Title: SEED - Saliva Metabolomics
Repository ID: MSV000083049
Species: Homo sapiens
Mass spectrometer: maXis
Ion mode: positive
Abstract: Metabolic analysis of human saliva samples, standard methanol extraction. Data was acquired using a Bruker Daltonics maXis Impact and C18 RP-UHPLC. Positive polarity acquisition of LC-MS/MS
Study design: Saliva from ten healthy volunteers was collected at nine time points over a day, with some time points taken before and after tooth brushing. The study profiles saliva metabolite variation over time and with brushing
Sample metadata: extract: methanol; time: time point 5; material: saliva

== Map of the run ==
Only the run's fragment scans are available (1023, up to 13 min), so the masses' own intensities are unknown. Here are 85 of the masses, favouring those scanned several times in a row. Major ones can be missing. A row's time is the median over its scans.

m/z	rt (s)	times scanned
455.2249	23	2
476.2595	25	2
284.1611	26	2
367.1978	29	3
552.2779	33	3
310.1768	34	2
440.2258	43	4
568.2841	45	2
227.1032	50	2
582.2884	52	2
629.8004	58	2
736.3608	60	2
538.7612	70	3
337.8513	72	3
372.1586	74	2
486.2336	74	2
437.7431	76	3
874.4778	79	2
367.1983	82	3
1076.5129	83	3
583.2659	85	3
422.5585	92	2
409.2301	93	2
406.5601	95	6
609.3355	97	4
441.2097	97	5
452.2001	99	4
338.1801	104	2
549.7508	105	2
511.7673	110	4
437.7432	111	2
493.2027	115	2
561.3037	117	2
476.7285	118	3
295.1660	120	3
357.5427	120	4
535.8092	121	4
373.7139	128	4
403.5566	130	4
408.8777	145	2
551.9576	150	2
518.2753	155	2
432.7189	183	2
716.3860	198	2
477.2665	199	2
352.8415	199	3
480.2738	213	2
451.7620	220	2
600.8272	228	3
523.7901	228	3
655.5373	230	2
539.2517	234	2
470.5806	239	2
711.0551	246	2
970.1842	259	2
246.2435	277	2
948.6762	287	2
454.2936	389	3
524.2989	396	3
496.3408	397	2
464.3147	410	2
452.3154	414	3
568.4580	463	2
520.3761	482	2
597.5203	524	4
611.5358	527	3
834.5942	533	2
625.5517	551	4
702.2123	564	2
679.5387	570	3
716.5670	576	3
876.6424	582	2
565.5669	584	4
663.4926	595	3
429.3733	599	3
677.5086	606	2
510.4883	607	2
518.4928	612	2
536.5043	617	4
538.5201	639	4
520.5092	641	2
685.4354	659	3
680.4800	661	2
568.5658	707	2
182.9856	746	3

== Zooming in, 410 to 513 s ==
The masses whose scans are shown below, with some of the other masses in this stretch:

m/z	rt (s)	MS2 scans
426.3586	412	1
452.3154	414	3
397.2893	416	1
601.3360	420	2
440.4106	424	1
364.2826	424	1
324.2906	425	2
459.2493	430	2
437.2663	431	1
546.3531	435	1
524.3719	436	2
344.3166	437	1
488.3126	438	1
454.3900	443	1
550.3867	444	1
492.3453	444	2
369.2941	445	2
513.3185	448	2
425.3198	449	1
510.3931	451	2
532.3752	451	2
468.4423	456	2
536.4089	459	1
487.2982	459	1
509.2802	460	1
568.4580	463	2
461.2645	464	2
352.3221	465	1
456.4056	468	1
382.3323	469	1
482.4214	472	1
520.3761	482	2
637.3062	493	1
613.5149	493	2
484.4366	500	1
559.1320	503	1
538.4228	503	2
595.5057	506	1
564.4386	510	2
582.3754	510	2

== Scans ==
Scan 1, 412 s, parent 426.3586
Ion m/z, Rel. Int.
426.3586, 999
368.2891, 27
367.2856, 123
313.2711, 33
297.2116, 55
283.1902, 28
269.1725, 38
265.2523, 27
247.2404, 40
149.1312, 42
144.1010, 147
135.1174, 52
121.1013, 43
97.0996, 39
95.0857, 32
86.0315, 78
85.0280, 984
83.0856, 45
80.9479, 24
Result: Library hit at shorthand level: CAR 18:1 | C25H47NO4 | [M+H]+. (acylcarnitine).
Annotated peaks:
426.3586 C25H48NO4+ (precursor)
367.2856 C22H39O4+ (loss of C3H9N)
283.1902 C16H27O4+
265.2523 C18H33O+
135.1174 C10H15+
95.0857 C7H11+
85.0280 C4H5O2+

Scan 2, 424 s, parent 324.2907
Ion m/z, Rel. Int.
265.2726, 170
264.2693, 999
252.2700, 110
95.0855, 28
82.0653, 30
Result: Ion formula C20H38NO2+; adduct and structure open. Likely class: Sphingolipids.
Annotated peaks:
264.2693 C18H34N+ (loss of C2H4O2)
252.2700 C17H34N+ (loss of C3H4O2)

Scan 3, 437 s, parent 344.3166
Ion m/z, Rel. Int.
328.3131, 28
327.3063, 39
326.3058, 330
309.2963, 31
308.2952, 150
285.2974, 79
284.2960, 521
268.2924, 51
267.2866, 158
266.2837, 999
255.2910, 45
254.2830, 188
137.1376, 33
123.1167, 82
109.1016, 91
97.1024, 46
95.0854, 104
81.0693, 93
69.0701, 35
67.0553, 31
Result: [M+H]+ of Cer 20:0;O2, C20H41NO3.
Annotated peaks:
326.3058 C20H40NO2+ (loss of H2O)
308.2952 C20H38NO+ (loss of 2 H2O)
284.2960 C18H38NO+ (loss of C2H4O2)
266.2837 C18H36N+ (loss of C2H6O3)
123.1167 C9H15+
109.1016 C8H13+
95.0854 C7H11+
81.0693 C6H9+

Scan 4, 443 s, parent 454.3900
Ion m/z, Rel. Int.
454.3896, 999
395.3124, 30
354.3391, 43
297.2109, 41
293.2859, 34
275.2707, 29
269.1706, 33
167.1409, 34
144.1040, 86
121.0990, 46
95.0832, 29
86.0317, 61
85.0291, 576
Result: Ion formula C27H52NO4+; adduct and structure open. Likely class: Fatty Acyls. A better scan would help confirm this.
Annotated peaks:
454.3896 C27H52NO4+ (precursor)
85.0291 C4H5O2+

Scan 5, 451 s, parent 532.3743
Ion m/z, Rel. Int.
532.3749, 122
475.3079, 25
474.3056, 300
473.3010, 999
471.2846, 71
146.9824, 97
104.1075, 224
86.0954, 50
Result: C26H56NO6P, seen as [M+Na]+: LPC O-18:0. Class: ether lysophosphatidylcholine.
Annotated peaks:
532.3749 C26H56NNaO6P+ (precursor)
473.3010 C23H47NaO6P+ (loss of C3H9N)
146.9824 C2H5NaO4P+
104.1075 C5H14NO+

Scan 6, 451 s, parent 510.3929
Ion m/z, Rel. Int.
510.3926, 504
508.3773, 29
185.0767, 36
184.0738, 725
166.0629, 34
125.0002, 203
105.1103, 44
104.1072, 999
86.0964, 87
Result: Comes out with scan 5, and together they fit one molecule, C26H56NO6P, as [M+Na]+ there and [M+H]+ here. [M+H]+ of LPC O-18:0, C26H56NO6P; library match, given at the level the spectrum supports. Branching and the place of the chain on the backbone are not determined. Belongs to ether lysophosphatidylcholine.
Annotated peaks:
510.3926 C26H57NO6P+ (precursor)
184.0738 C5H15NO4P+
125.0002 C2H6O4P+
104.1072 C5H14NO+
86.0964 C5H12N+

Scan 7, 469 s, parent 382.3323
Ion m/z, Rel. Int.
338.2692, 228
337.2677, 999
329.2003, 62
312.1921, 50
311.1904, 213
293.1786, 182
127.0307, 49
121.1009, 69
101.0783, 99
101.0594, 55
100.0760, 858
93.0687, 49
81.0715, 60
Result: Ion formula C23H44NO3+; adduct and structure open. A better scan would help confirm this. Some main peaks are unassigned, so the spectrum may be mixed.

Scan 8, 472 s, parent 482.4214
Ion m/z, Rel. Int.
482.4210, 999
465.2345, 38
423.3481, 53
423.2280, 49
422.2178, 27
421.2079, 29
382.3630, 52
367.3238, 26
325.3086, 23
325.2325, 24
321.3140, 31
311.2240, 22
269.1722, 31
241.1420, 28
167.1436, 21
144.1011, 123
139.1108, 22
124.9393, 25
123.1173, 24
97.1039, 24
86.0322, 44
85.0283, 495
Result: CAR 22:1, C29H55NO4, [M+H]+; acylcarnitine by its class-specific fragments. The chain is known only by its carbons and double bonds.
Annotated peaks:
482.4210 C29H56NO4+ (precursor)
423.3481 C26H47O4+ (loss of C3H9N)
167.1436 C11H19O+
144.1011 C7H14NO2+
123.1173 C9H15+
85.0283 C4H5O2+

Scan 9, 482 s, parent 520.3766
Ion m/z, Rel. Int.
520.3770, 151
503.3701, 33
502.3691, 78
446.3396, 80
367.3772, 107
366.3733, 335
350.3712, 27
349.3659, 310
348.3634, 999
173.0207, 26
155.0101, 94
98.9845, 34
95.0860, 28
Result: Likely the lipid LPE O-22:2 (C27H54NO6P, [M+H]+).
Annotated peaks:
520.3770 C27H55NO6P+ (precursor)
446.3396 C24H49NO4P+ (loss of C3H6O2)
366.3733 C24H48NO+
348.3634 C24H46N+
155.0101 C3H8O5P+

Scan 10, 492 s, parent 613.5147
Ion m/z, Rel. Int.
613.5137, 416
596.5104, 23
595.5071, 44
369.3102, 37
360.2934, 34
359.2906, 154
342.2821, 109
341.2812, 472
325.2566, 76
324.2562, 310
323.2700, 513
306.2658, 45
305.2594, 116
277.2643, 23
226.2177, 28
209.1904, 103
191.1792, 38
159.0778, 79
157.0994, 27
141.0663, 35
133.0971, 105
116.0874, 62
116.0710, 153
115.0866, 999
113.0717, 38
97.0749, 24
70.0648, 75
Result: Ion C35H69N2O6+, likely [M+H]+ of C35H68N2O6; structure open. Likely class: Carboxylic acids and derivatives.
Candidates for C35H68N2O6 [M+H]+, with the chance of each:
CCCCCCCCCCCCCC(O)CC(=O)OC(CCCCCCCCCCC)CC(=O)NC(CCCN)C(=O)O (in silico), p=0.20
something else, p=0.80
Annotated peaks:
613.5137 C35H69N2O6+ (precursor)
595.5071 C35H67N2O5+ (loss of H2O)
359.2906 C19H39N2O4+
341.2812 C19H37N2O3+
324.2562 C22H32N2+•
323.2700 C19H35N2O2+
305.2594 C19H33N2O+
209.1904 C14H25O+
133.0971 C5H13N2O2+
116.0710 C5H10NO2+
115.0866 C5H11N2O+
70.0648 C4H8N+

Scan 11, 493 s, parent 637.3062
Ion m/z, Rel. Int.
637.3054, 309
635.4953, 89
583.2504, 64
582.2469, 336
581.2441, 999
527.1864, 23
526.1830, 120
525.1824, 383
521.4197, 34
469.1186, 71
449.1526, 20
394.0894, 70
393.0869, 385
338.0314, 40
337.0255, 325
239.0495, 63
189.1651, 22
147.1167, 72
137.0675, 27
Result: Tentative composition C33H51O8P2+.
Candidates for C33H50O8P2 [M+H]+, with the chance of each:
CC(C)(C)c1ccc(OP2(=O)OCC3(CO2)COP(=O)(Oc2ccc(C(C)(C)C)cc2C(C)(C)C)OC3)c(C(C)(C)C)c1, p=0.47
something else, p=0.53
Annotated peaks:
637.3054 C33H51O8P2+ (precursor)
581.2441 C29H43O8P2+ (loss of C4H8)
525.1824 C25H35O8P2+
469.1186 C21H27O8P2+
393.0869 C15H23O8P2+
147.1167 C11H15+

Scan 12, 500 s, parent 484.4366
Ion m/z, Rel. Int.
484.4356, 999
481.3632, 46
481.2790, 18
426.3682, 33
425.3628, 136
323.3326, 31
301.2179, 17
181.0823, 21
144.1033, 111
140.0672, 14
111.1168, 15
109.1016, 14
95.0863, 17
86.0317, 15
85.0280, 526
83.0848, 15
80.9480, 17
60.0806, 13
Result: [M+H]+ of CAR 22:0, C29H57NO4 (rule-based lipid annotation). The spectrum gives chain length, not branching or attachment site.
Annotated peaks:
484.4356 C29H58NO4+ (precursor)
425.3628 C26H49O4+ (loss of C3H9N)
323.3326 C22H43O+
85.0280 C4H5O2+

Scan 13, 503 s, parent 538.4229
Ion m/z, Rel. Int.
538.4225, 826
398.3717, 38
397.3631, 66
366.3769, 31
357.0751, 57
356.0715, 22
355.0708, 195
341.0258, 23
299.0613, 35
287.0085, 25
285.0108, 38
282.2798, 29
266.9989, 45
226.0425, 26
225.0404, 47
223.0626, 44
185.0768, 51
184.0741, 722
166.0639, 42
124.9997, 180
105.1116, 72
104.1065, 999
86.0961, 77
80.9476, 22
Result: Tentatively the lipid LPC O-20:0 (C28H60NO6P, [M+H]+).
Annotated peaks:
538.4225 C28H61NO6P+ (precursor)
184.0741 C5H15NO4P+
166.0639 C5H13NO3P+
124.9997 C2H6O4P+
104.1065 C5H14NO+
86.0961 C5H12N+

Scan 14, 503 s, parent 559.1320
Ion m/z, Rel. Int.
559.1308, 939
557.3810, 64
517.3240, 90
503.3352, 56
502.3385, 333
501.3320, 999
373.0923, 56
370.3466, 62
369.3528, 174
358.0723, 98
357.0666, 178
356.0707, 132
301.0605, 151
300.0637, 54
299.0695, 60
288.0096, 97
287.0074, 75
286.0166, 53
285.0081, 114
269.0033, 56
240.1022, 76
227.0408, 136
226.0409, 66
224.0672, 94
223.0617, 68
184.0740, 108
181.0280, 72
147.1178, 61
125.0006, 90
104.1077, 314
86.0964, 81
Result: Reads as siloxane background ion. A better scan would help confirm this.

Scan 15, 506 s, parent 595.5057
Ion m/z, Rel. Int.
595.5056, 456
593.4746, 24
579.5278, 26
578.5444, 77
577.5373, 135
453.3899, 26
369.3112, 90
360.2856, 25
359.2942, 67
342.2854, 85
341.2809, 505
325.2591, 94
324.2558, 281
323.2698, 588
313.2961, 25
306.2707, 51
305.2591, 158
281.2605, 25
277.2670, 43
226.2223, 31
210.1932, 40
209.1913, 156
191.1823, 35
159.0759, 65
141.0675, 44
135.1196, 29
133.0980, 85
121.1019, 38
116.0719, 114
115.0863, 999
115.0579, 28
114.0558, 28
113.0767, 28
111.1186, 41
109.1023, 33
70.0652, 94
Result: [M+H]+ of C35H66N2O5; a weak lead is CCCCCCC=CCCCCCCCC(=O)OC(CCCCCC)CCCCCCC(=O)NC(CCCN)C(=O)O or something close to it. Likely class: Carboxylic acids and derivatives.
Candidates for C35H66N2O5 [M+H]+, with the chance of each:
CCCCCCC=CCCCCCCCC(=O)OC(CCCCCC)CCCCCCC(=O)NC(CCCN)C(=O)O, p=0.28
CCCCC=CCCCCCCCC(=O)OC(CCCCCCCC)CCCCCCC(=O)NC(CCCN)C(=O)O, p=0.07
CCCCCCC=CCCCCCCCC(=O)OC(CCCCCCC)CCCCCC(=O)NC(CCCN)C(=O)O (in silico), p=0.03
something else, p=0.62
Annotated peaks:
595.5056 C35H67N2O5+ (precursor)
369.3112 C21H41N2O3+
341.2809 C19H37N2O3+
324.2558 C22H32N2+•
323.2698 C19H35N2O2+
305.2591 C19H33N2O+
159.0759 C6H11N2O3+
133.0980 C5H13N2O2+
115.0863 C5H11N2O+
70.0652 C4H8N+

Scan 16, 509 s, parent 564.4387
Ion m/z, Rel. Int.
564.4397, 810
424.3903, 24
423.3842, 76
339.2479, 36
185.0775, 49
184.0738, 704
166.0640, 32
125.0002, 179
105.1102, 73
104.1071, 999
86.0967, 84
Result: Tentatively the lipid LPC O-22:1 (C30H62NO6P, [M+H]+).
Annotated peaks:
564.4397 C30H63NO6P+ (precursor)
423.3842 C27H51O3+
184.0738 C5H15NO4P+
125.0002 C2H6O4P+
104.1071 C5H14NO+
86.0967 C5H12N+

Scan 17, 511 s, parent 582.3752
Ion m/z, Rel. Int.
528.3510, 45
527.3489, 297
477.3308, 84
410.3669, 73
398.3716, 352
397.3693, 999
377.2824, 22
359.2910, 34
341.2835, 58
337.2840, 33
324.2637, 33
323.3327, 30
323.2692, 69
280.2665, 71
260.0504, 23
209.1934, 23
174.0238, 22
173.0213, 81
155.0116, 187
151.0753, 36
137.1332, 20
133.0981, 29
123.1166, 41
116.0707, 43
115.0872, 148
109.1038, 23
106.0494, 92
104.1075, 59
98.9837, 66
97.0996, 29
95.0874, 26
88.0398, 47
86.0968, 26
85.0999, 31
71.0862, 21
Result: Ion formula C28H57NO9P+; adduct and structure open. Likely class: Glycerophospholipids.
Annotated peaks:
397.3693 C25H49O3+
173.0213 C3H10O6P+
123.1166 C9H15+
116.0707 C5H10NO2+
106.0494 C3H8NO3+
104.1075 C5H14NO+
98.9837 H4O4P+
88.0398 C3H6NO2+

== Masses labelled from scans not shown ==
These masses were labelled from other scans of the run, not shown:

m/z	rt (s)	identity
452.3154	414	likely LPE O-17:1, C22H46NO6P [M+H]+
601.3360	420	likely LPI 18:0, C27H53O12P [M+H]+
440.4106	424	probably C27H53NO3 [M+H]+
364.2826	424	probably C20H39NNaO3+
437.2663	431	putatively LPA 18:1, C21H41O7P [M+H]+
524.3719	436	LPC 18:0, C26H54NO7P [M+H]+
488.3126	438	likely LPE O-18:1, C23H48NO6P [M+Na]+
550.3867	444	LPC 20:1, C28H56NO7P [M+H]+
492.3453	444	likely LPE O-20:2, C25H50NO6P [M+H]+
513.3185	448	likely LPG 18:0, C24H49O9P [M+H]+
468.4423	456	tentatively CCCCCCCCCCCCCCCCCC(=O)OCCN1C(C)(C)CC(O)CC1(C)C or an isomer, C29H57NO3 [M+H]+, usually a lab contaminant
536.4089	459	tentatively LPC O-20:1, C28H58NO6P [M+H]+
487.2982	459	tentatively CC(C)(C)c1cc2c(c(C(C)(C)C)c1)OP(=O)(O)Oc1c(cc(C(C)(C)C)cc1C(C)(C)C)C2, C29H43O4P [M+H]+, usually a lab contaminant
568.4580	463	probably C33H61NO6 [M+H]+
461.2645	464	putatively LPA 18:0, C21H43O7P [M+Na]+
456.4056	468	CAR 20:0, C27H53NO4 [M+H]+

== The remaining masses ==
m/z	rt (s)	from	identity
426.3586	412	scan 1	putatively CAR 18:1, C25H47NO4 [M+H]+
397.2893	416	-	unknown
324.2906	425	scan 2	C20H38NO2+
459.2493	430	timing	probably [M+Na]+ of the molecule that gives 437.2663 (putatively LPA 18:1)
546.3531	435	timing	probably [M+Na]+ of the molecule that gives 524.3719 (LPC 18:0)
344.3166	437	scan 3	Cer 20:0;O2, C20H41NO3 [M+H]+
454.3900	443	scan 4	probably C27H52NO4+
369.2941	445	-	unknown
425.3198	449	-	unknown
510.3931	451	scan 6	putatively LPC O-18:0, C26H56NO6P [M+H]+
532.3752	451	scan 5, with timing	probably [M+Na]+ of the molecule that gives 510.3931 (putatively LPC O-18:0)
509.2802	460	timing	probably [M+Na]+ of the molecule that gives 487.2982 (C29H43O4P), usually a lab contaminant
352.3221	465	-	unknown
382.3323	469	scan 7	probably C23H44NO3+ (the spectrum may be mixed)
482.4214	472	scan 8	CAR 22:1, C29H55NO4 [M+H]+
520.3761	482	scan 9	likely LPE O-22:2, C27H54NO6P [M+H]+
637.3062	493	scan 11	tentatively C33H51O8P2+
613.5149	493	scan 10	probably C35H68N2O6 [M+H]+
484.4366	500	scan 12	CAR 22:0, C29H57NO4 [M+H]+
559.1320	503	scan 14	probably a siloxane background ion
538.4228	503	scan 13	tentatively LPC O-20:0, C28H60NO6P [M+H]+
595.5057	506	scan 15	tentatively CCCCCCC=CCCCCCCCC(=O)OC(CCCCCC)CCCCCCC(=O)NC(CCCN)C(=O)O or an isomer, C35H66N2O5 [M+H]+
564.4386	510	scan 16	tentatively LPC O-22:1, C30H62NO6P [M+H]+
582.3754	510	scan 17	C28H57NO9P+

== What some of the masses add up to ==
- At 431 s, 2 masses probably come from one molecule, putatively LPA 18:1 (C21H41O7P): 437.2663 [M+H]+ and 459.2493 [M+Na]+.
- At 436 s, 2 masses probably come from one molecule, LPC 18:0 (C26H54NO7P): 524.3719 [M+H]+ and 546.3531 [M+Na]+.
- At 451 s, 2 masses probably come from one molecule, putatively LPC O-18:0 (C26H56NO6P): 510.3931 [M+H]+ and 532.3752 [M+Na]+.
- At 459 s, 2 masses probably come from one molecule, tentatively CC(C)(C)c1cc2c(c(C(C)(C)C)c1)OP(=O)(O)Oc1c(cc(C(C)(C)C)cc1C(C)(C)C)C2 (C29H43O4P), usually a lab contaminant: 487.2982 [M+H]+ and 509.2802 [M+Na]+.